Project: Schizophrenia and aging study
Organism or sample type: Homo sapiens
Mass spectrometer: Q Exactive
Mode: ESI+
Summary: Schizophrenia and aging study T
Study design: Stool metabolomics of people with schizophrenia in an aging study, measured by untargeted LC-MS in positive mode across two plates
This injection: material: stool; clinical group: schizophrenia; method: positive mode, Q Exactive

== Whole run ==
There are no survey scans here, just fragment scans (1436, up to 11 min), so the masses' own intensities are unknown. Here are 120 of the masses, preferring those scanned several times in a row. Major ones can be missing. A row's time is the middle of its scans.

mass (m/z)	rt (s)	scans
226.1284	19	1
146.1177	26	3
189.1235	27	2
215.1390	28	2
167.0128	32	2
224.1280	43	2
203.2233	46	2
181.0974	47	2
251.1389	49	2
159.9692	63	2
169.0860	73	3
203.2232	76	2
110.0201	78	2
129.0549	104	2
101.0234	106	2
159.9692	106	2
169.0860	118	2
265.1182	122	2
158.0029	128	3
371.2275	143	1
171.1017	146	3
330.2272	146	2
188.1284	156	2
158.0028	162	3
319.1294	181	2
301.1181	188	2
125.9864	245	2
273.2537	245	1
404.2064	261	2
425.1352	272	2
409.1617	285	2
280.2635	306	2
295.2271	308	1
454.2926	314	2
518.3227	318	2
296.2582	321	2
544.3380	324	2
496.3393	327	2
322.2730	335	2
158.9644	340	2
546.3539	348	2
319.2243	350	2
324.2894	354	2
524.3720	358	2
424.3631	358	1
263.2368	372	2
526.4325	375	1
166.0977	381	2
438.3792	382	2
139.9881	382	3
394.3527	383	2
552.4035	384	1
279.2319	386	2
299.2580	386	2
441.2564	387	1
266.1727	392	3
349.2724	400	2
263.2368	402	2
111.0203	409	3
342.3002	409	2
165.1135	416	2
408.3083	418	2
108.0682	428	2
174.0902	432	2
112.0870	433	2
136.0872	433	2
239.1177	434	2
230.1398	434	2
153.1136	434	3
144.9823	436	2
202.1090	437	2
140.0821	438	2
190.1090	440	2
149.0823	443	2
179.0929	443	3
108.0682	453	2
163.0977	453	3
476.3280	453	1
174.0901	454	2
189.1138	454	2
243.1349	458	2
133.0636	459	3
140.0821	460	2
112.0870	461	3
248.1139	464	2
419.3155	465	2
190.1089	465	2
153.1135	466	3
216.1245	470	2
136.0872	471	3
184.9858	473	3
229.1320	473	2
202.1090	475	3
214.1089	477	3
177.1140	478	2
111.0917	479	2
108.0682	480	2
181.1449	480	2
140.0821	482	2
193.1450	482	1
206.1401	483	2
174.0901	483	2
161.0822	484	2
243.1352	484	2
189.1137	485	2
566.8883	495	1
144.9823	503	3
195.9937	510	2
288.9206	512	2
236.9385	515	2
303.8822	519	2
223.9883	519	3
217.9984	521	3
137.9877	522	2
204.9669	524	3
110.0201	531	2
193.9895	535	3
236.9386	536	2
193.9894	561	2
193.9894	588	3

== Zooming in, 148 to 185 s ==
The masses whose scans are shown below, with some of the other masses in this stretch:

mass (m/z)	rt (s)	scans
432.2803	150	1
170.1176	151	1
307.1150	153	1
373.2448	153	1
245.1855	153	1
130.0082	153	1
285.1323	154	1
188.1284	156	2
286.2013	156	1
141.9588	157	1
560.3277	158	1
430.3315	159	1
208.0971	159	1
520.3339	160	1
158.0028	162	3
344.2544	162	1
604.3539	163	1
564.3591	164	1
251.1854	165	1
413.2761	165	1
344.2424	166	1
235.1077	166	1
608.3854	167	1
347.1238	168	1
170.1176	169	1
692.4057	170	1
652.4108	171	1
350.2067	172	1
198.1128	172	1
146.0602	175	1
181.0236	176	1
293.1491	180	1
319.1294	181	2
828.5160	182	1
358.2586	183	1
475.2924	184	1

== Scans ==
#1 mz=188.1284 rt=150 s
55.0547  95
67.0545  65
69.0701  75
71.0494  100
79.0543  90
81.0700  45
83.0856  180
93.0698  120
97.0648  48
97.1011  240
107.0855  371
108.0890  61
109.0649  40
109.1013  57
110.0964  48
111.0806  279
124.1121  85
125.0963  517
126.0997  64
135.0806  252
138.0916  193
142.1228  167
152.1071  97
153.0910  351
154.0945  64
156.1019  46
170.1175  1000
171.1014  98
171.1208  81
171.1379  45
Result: [M+H]+ of C9H17NO3; best candidate, uncertain: 9-amino-9-oxononanoic acid, NC(=O)CCCCCCCC(=O)O. (p = 0.50).
Possible structures for C9H17NO3 [M+H]+ (probability):
9-amino-9-oxononanoic acid, NC(=O)CCCCCCCC(=O)O 0.50
8-amino-7-oxononanoic acid, CC(N)C(=O)CCCCCC(=O)O 0.07
8-amino-2-methyl-8-oxooctanoic acid, CC(CCCCCC(N)=O)C(=O)O 0.05
none of these 0.38
Peaks:
m/z 55.0547 C4H7+
m/z 67.0545 C5H7+
m/z 69.0701 C5H9+
m/z 71.0494 C4H7O+
m/z 79.0543 C6H7+
m/z 81.0700 C6H9+
m/z 83.0856 C6H11+
m/z 93.0698 C7H9+
m/z 97.0648 C6H9O+ (C3H9NO2 lost)
m/z 97.1011 C7H13+ (C2H5NO3 lost)
m/z 107.0855 C8H11+
m/z 109.0649 C7H9O+
m/z 109.1013 C8H13+ (CH5NO3 lost)
m/z 110.0964 C7H12N+ (C2H6O3 lost)
m/z 111.0806 C7H11O+ (C2H7NO2 lost)
m/z 124.1121 C8H14N+ (CH2O2 + H2O lost)
m/z 125.0963 C8H13O+ (CH5NO2 lost)
m/z 135.0806 C9H11O+ (2 H2O + NH3 lost)
m/z 138.0916 C8H12NO+
m/z 142.1228 C8H16NO+ (CH2O2 lost)
m/z 152.1071 C9H14NO+ (2 H2O lost)
m/z 153.0910 C9H13O2+ (H2O + NH3 lost)
m/z 156.1019 C8H14NO2+ (CH4O lost)
m/z 170.1175 C9H16NO2+ (H2O lost)
m/z 171.1014 C9H15O3+ (NH3 lost)

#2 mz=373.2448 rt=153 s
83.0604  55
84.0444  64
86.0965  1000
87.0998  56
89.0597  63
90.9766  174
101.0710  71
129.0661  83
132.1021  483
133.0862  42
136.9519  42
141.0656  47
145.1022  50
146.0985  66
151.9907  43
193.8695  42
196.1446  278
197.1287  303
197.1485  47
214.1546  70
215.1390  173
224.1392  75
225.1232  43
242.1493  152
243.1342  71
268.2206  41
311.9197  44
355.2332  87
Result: Tentatively Gln-Leu-Ile, CCC(C)C(NC(=O)C(CC(C)C)NC(=O)C(N)CCC(N)=O)C(=O)O or a related isomer (C17H32N4O5, [M+H]+). (p = 0.51).
Peaks:
m/z 83.0604 C4H7N2+
m/z 84.0444 C4H6NO+
m/z 86.0965 C5H12N+
m/z 101.0710 C4H9N2O+
m/z 129.0661 C5H9N2O2+
m/z 132.1021 C6H14NO2+
m/z 141.0656 C6H9N2O2+
m/z 145.1022 C11H13+
m/z 196.1446 C10H18N3O+
m/z 197.1287 C10H17N2O2+
m/z 214.1546 C10H20N3O2+
m/z 215.1390 C10H19N2O3+
m/z 224.1392 C11H18N3O2+
m/z 225.1232 C11H17N2O3+
m/z 242.1493 C11H20N3O3+
m/z 243.1342 C11H19N2O4+
m/z 355.2332 C17H31N4O4+ (H2O lost)

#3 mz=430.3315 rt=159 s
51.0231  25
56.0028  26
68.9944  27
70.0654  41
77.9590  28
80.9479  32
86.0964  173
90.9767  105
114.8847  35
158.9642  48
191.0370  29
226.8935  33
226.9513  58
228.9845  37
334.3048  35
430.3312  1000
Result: Best ion formula, uncertain: C27H44NO3+.

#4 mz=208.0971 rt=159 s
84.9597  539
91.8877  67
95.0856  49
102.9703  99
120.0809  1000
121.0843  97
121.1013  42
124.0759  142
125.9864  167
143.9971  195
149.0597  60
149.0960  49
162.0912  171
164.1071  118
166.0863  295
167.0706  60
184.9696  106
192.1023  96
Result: Likely N-acetylphenylalanine, CC(=O)NC(Cc1ccccc1)C(=O)O (C11H13NO3, [M+H]+). (p = 0.90).
Possible structures for C11H13NO3 [M+H]+ (probability):
N-acetylphenylalanine, CC(=O)NC(Cc1ccccc1)C(=O)O 0.90
none of these 0.10
Peaks:
m/z 95.0856 C7H11+
m/z 120.0809 C8H10N+ phenylalanine immonium
m/z 121.1013 C9H13+ (C2HNO3 lost)
m/z 124.0759 C7H10NO+ (C4H4O2 lost)
m/z 149.0597 C9H9O2+ (piece *C(Cc1ccccc1)C(=O)O)
m/z 149.0960 C10H13O+ (CHNO2 lost)
m/z 162.0912 C10H12NO+ (CH2O2 lost)
m/z 164.1071 C10H14NO+ (CO2 lost)
m/z 166.0863 C9H12NO2+ (C2H2O lost)
m/z 167.0706 C9H11O3+ (C2H3N lost)

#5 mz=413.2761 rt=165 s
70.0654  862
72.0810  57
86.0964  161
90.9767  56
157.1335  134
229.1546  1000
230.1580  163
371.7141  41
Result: C20H37N4O5+; most likely C20H36N4O5 as [M+H]+. No structure assigned. (p = 0.97).
Peaks:
m/z 70.0654 C4H8N+
m/z 72.0810 C4H10N+
m/z 86.0964 C5H12N+
m/z 157.1335 C8H17N2O+
m/z 229.1546 C11H21N2O3+

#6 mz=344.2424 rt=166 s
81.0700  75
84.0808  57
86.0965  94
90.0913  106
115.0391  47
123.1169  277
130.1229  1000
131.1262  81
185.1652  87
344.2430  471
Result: C18H34NO5+; most likely C18H33NO5 as [M+H]+. No structure assigned. (p = 0.93).
Peaks:
m/z 81.0700 C6H9+
m/z 84.0808 C5H10N+
m/z 86.0965 C5H12N+
m/z 90.0913 C4H12NO+
m/z 115.0391 C5H7O3+
m/z 123.1169 C9H15+
m/z 130.1229 C7H16NO+
m/z 344.2430 C18H34NO5+ (precursor)

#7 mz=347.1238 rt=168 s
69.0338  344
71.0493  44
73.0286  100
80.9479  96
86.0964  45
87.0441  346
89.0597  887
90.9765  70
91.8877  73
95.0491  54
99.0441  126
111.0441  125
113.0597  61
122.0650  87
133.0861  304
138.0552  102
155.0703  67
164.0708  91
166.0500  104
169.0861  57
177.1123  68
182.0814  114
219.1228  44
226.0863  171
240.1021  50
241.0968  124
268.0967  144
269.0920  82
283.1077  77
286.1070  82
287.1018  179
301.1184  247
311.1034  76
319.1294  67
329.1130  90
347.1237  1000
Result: C17H19N2O6+; most likely C17H18N2O6 as [M+H]+. No structure assigned. (p = 0.72).
Possible structures for C17H18N2O6 [M+H]+ (probability):
O=Cc1cc(CCC(=O)O)c(Cc2[nH]c(C=O)cc2CCC(=O)O)[nH]1 0.09
Miraxanthin V, O=C(O)C1=CC(=CC=NCCc2ccc(O)c(O)c2)CC(C(=O)O)N1 0.09
none of these 0.82
Peaks:
m/z 69.0338 C4H5O+
m/z 71.0493 C4H7O+
m/z 73.0286 C3H5O2+
m/z 86.0964 C5H12N+
m/z 87.0441 C4H7O2+
m/z 89.0597 C4H9O2+
m/z 95.0491 C6H7O+
m/z 99.0441 C5H7O2+
m/z 111.0441 C6H7O2+
m/z 113.0597 C6H9O2+
m/z 133.0861 C6H13O3+
m/z 138.0552 C7H8NO2+
m/z 155.0703 C8H11O3+
m/z 164.0708 C9H10NO2+
m/z 166.0500 C8H8NO3+
m/z 169.0861 C9H13O3+
m/z 182.0814 C9H12NO3+
m/z 226.0863 C14H12NO2+
m/z 240.1021 C15H14NO2+
m/z 241.0968 C14H13N2O2+
m/z 268.0967 C16H14NO3+ (CH5NO3 lost)
m/z 269.0920 C15H13N2O3+ (C2H6O3 lost)
m/z 283.1077 C16H15N2O3+ (CH2O2 + H2O lost)
m/z 286.1070 C16H16NO4+ (CH3NO2 lost)
m/z 287.1018 C15H15N2O4+ (C2H4O2 lost)
m/z 301.1184 C16H17N2O4+ (CH2O2 lost)
m/z 311.1034 C17H15N2O4+ (2 H2O lost)
m/z 319.1294 C16H19N2O5+ (CO lost)
m/z 329.1130 C17H17N2O5+ (H2O lost)
m/z 347.1237 C17H19N2O6+ (precursor)

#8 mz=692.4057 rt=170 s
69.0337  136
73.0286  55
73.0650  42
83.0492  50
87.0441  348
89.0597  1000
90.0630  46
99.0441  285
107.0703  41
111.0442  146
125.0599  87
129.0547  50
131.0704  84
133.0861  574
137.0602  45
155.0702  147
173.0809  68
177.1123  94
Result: C30H62NO16+; most likely C30H58O16 as [M+NH4]+. No structure assigned. (p = 0.96).
Peaks:
m/z 69.0337 C4H5O+
m/z 73.0286 C3H5O2+
m/z 73.0650 C4H9O+
m/z 83.0492 C5H7O+
m/z 87.0441 C4H7O2+
m/z 89.0597 C4H9O2+
m/z 99.0441 C5H7O2+
m/z 107.0703 C4H11O3+
m/z 111.0442 C6H7O2+
m/z 125.0599 C7H9O2+
m/z 129.0547 C6H9O3+
m/z 131.0704 C6H11O3+
m/z 133.0861 C6H13O3+
m/z 137.0602 C8H9O2+
m/z 155.0702 C8H11O3+
m/z 173.0809 C8H13O4+
m/z 177.1123 C8H17O4+

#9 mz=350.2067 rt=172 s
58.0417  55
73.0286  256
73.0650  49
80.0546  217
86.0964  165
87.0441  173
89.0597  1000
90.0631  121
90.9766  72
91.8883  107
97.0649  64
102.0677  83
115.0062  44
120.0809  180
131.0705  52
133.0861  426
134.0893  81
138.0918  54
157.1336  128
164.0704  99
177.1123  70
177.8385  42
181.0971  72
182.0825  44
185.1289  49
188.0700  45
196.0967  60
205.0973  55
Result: Best ion formula, uncertain: C18H28N3O4+. A better scan would help confirm this. (p = 0.71).
Possible structures for C18H27N3O4 [M+H]+ (probability):
Ala-Leu-Phe, CC(C)CC(NC(=O)C(C)N)C(=O)NC(Cc1ccccc1)C(=O)O 0.25
Ala-Ile-Phe, CCC(C)C(NC(=O)C(C)N)C(=O)NC(Cc1ccccc1)C(=O)O 0.03
none of these 0.72
Peaks:
m/z 73.0286 C3H5O2+
m/z 73.0650 C4H9O+
m/z 86.0964 C5H12N+
m/z 87.0441 C4H7O2+
m/z 97.0649 C6H9O+
m/z 120.0809 C8H10N+
m/z 131.0705 C6H11O3+
m/z 138.0918 C8H12NO+
m/z 157.1336 C8H17N2O+
m/z 164.0704 C9H10NO2+
m/z 181.0971 C9H13N2O2+
m/z 185.1289 C9H17N2O2+
m/z 188.0700 C11H10NO2+
m/z 196.0967 C10H14NO3+
m/z 205.0973 C11H13N2O2+

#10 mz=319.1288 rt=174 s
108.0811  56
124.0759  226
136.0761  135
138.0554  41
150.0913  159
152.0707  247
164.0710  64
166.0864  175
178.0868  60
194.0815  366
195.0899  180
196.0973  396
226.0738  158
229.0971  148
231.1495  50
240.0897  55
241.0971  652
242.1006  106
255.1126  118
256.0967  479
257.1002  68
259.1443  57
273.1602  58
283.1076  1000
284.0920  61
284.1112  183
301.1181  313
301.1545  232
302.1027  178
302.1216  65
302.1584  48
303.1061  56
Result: C16H19N2O5+; most likely C16H18N2O5 as [M+H]+. No structure assigned. (p = 0.92).
Possible structures for C16H18N2O5 [M+H]+ (probability):
C=CC1=C(C)C(=O)NC1(O)C=C1NC(=O)C(CCC(=O)O)=C1C 0.14
C=CC1=C(C)C(O)(C=C2NC(=O)C(CCC(=O)O)=C2C)NC1=O 0.04
C=CC1=C(C)C(=O)NC1=CC1(O)NC(=O)C(CCC(=O)O)=C1C 0.04
none of these 0.78
Peaks:
m/z 108.0811 C7H10N+
m/z 124.0759 C7H10NO+
m/z 136.0761 C8H10NO+
m/z 138.0554 C7H8NO2+
m/z 150.0913 C9H12NO+
m/z 152.0707 C8H10NO2+
m/z 164.0710 C9H10NO2+
m/z 166.0864 C9H12NO2+
m/z 178.0868 C10H12NO2+
m/z 194.0815 C10H12NO3+
m/z 195.0899 C10H13NO3+•
m/z 196.0973 C10H14NO3+
m/z 226.0738 C13H10N2O2+•
m/z 229.0971 C13H13N2O2+ (C3H6O3 lost)
m/z 231.1495 C14H19N2O+ (C2O4 lost)
m/z 241.0971 C14H13N2O2+ (C2H6O3 lost)
m/z 255.1126 C15H15N2O2+ (CH2O2 + H2O lost)
m/z 256.0967 C15H14NO3+ (CH5NO2 lost)
m/z 283.1076 C16H15N2O3+ (2 H2O lost)
m/z 284.0920 C16H14NO4+ (H2O + NH3 lost)
m/z 301.1181 C16H17N2O4+ (H2O lost)
m/z 302.1027 C16H16NO5+ (NH3 lost)

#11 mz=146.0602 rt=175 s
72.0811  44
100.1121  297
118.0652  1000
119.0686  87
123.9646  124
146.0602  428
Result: Ion formula C9H8NO+; adduct and structure open. (p = 1.00).
Peaks:
m/z 118.0652 C8H8N+ (CO lost)
m/z 146.0602 C9H8NO+ (precursor)

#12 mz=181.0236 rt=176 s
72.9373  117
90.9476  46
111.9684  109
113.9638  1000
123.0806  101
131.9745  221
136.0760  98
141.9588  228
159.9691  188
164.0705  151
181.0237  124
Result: Reads as inorganic or metal-containing ion. (p = 0.80)

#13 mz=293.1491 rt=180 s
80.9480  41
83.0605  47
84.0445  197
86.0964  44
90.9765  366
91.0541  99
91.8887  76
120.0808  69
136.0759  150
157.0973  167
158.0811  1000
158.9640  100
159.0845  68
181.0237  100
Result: C15H21N2O4+; most likely C15H20N2O4 as [M+H]+. No structure assigned. (p = 0.98).
Possible structures for C15H20N2O4 [M+H]+ (probability):
CCOC(=O)C(CCC(N)=O)NC(=O)Cc1ccccc1 (in silico) 0.20
none of these 0.80
Peaks:
m/z 83.0605 C4H7N2+
m/z 84.0445 C4H6NO+
m/z 86.0964 C5H12N+
m/z 91.0541 C7H7+
m/z 120.0808 C8H10N+
m/z 136.0759 C8H10NO+
m/z 157.0973 C7H13N2O2+
m/z 158.0811 C7H12NO3+
m/z 181.0237 C7H5N2O4+

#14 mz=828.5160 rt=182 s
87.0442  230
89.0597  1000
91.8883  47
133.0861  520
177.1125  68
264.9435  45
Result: [M+NH4]+ of C36H74O19; best candidate, uncertain: OCCOCCOCCOCCOCCOCCOCCOCCOCCOCCOCCOCCOCCOCCOCCOCCOCCOCCO. (p = 0.68).
Possible structures for C36H74O19 [M+NH4]+ (probability):
OCCOCCOCCOCCOCCOCCOCCOCCOCCOCCOCCOCCOCCOCCOCCOCCOCCOCCO 0.68
none of these 0.32
Peaks:
m/z 87.0442 C4H7O2+
m/z 89.0597 C4H9O2+
m/z 133.0861 C6H13O3+
m/z 177.1125 C8H17O4+

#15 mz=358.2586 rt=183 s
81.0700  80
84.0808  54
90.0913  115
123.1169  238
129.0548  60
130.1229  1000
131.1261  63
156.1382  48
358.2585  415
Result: C19H36NO5+; most likely C19H35NO5 as [M+H]+. No structure assigned. (p = 0.83). Likely class: Fatty Acyls.
Peaks:
m/z 81.0700 C6H9+
m/z 84.0808 C5H10N+
m/z 90.0913 C4H12NO+
m/z 123.1169 C9H15+
m/z 129.0548 C6H9O3+
m/z 130.1229 C7H16NO+
m/z 156.1382 C9H18NO+
m/z 358.2585 C19H36NO5+ (precursor)

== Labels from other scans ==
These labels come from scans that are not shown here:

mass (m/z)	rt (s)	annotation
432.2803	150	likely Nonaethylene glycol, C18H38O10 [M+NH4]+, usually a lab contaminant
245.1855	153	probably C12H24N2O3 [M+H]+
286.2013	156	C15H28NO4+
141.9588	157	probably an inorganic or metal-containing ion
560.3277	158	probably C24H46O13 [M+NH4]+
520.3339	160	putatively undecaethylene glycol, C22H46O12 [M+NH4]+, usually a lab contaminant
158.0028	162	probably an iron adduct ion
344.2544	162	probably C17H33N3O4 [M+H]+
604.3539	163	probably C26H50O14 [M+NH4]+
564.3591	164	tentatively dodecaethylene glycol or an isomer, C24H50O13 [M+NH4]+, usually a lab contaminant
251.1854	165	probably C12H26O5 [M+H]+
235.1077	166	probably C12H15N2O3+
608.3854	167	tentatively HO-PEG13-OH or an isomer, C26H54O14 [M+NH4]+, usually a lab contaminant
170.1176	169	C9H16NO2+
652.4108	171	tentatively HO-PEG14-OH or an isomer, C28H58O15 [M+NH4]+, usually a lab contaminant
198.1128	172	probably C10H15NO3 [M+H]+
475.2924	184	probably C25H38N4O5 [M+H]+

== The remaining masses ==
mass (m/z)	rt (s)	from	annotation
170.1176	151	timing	probably [M+H-H2O]+ of the molecule that gives 188.1284 (tentatively 9-amino-9-oxononanoic acid)
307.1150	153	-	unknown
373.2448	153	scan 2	tentatively Gln-Leu-Ile or an isomer, C17H32N4O5 [M+H]+
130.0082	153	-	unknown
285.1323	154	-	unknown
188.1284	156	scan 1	tentatively 9-amino-9-oxononanoic acid, C9H17NO3 [M+H]+
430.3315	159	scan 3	tentatively C27H44NO3+
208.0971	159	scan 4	likely N-acetylphenylalanine, C11H13NO3 [M+H]+
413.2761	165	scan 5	probably C20H36N4O5 [M+H]+
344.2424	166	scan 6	probably C18H33NO5 [M+H]+
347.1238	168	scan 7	probably C17H18N2O6 [M+H]+
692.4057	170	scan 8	probably C30H58O16 [M+NH4]+
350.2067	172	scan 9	tentatively C18H28N3O4+
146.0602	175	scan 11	C9H8NO+
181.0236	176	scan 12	probably an inorganic or metal-containing ion
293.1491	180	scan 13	probably C15H20N2O4 [M+H]+
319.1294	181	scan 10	probably C16H18N2O5 [M+H]+
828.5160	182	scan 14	tentatively OCCOCCOCCOCCOCCOCCOCCOCCOCCOCCOCCOCCOCCOCCOCCOCCOCCOCCO, C36H74O19 [M+NH4]+, usually a lab contaminant
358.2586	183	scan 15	probably C19H35NO5 [M+H]+

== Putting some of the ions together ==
- At 156 s, 2 masses probably come from one molecule, tentatively 9-amino-9-oxononanoic acid (C9H17NO3): 188.1284 [M+H]+ and 170.1176 [M+H-H2O]+.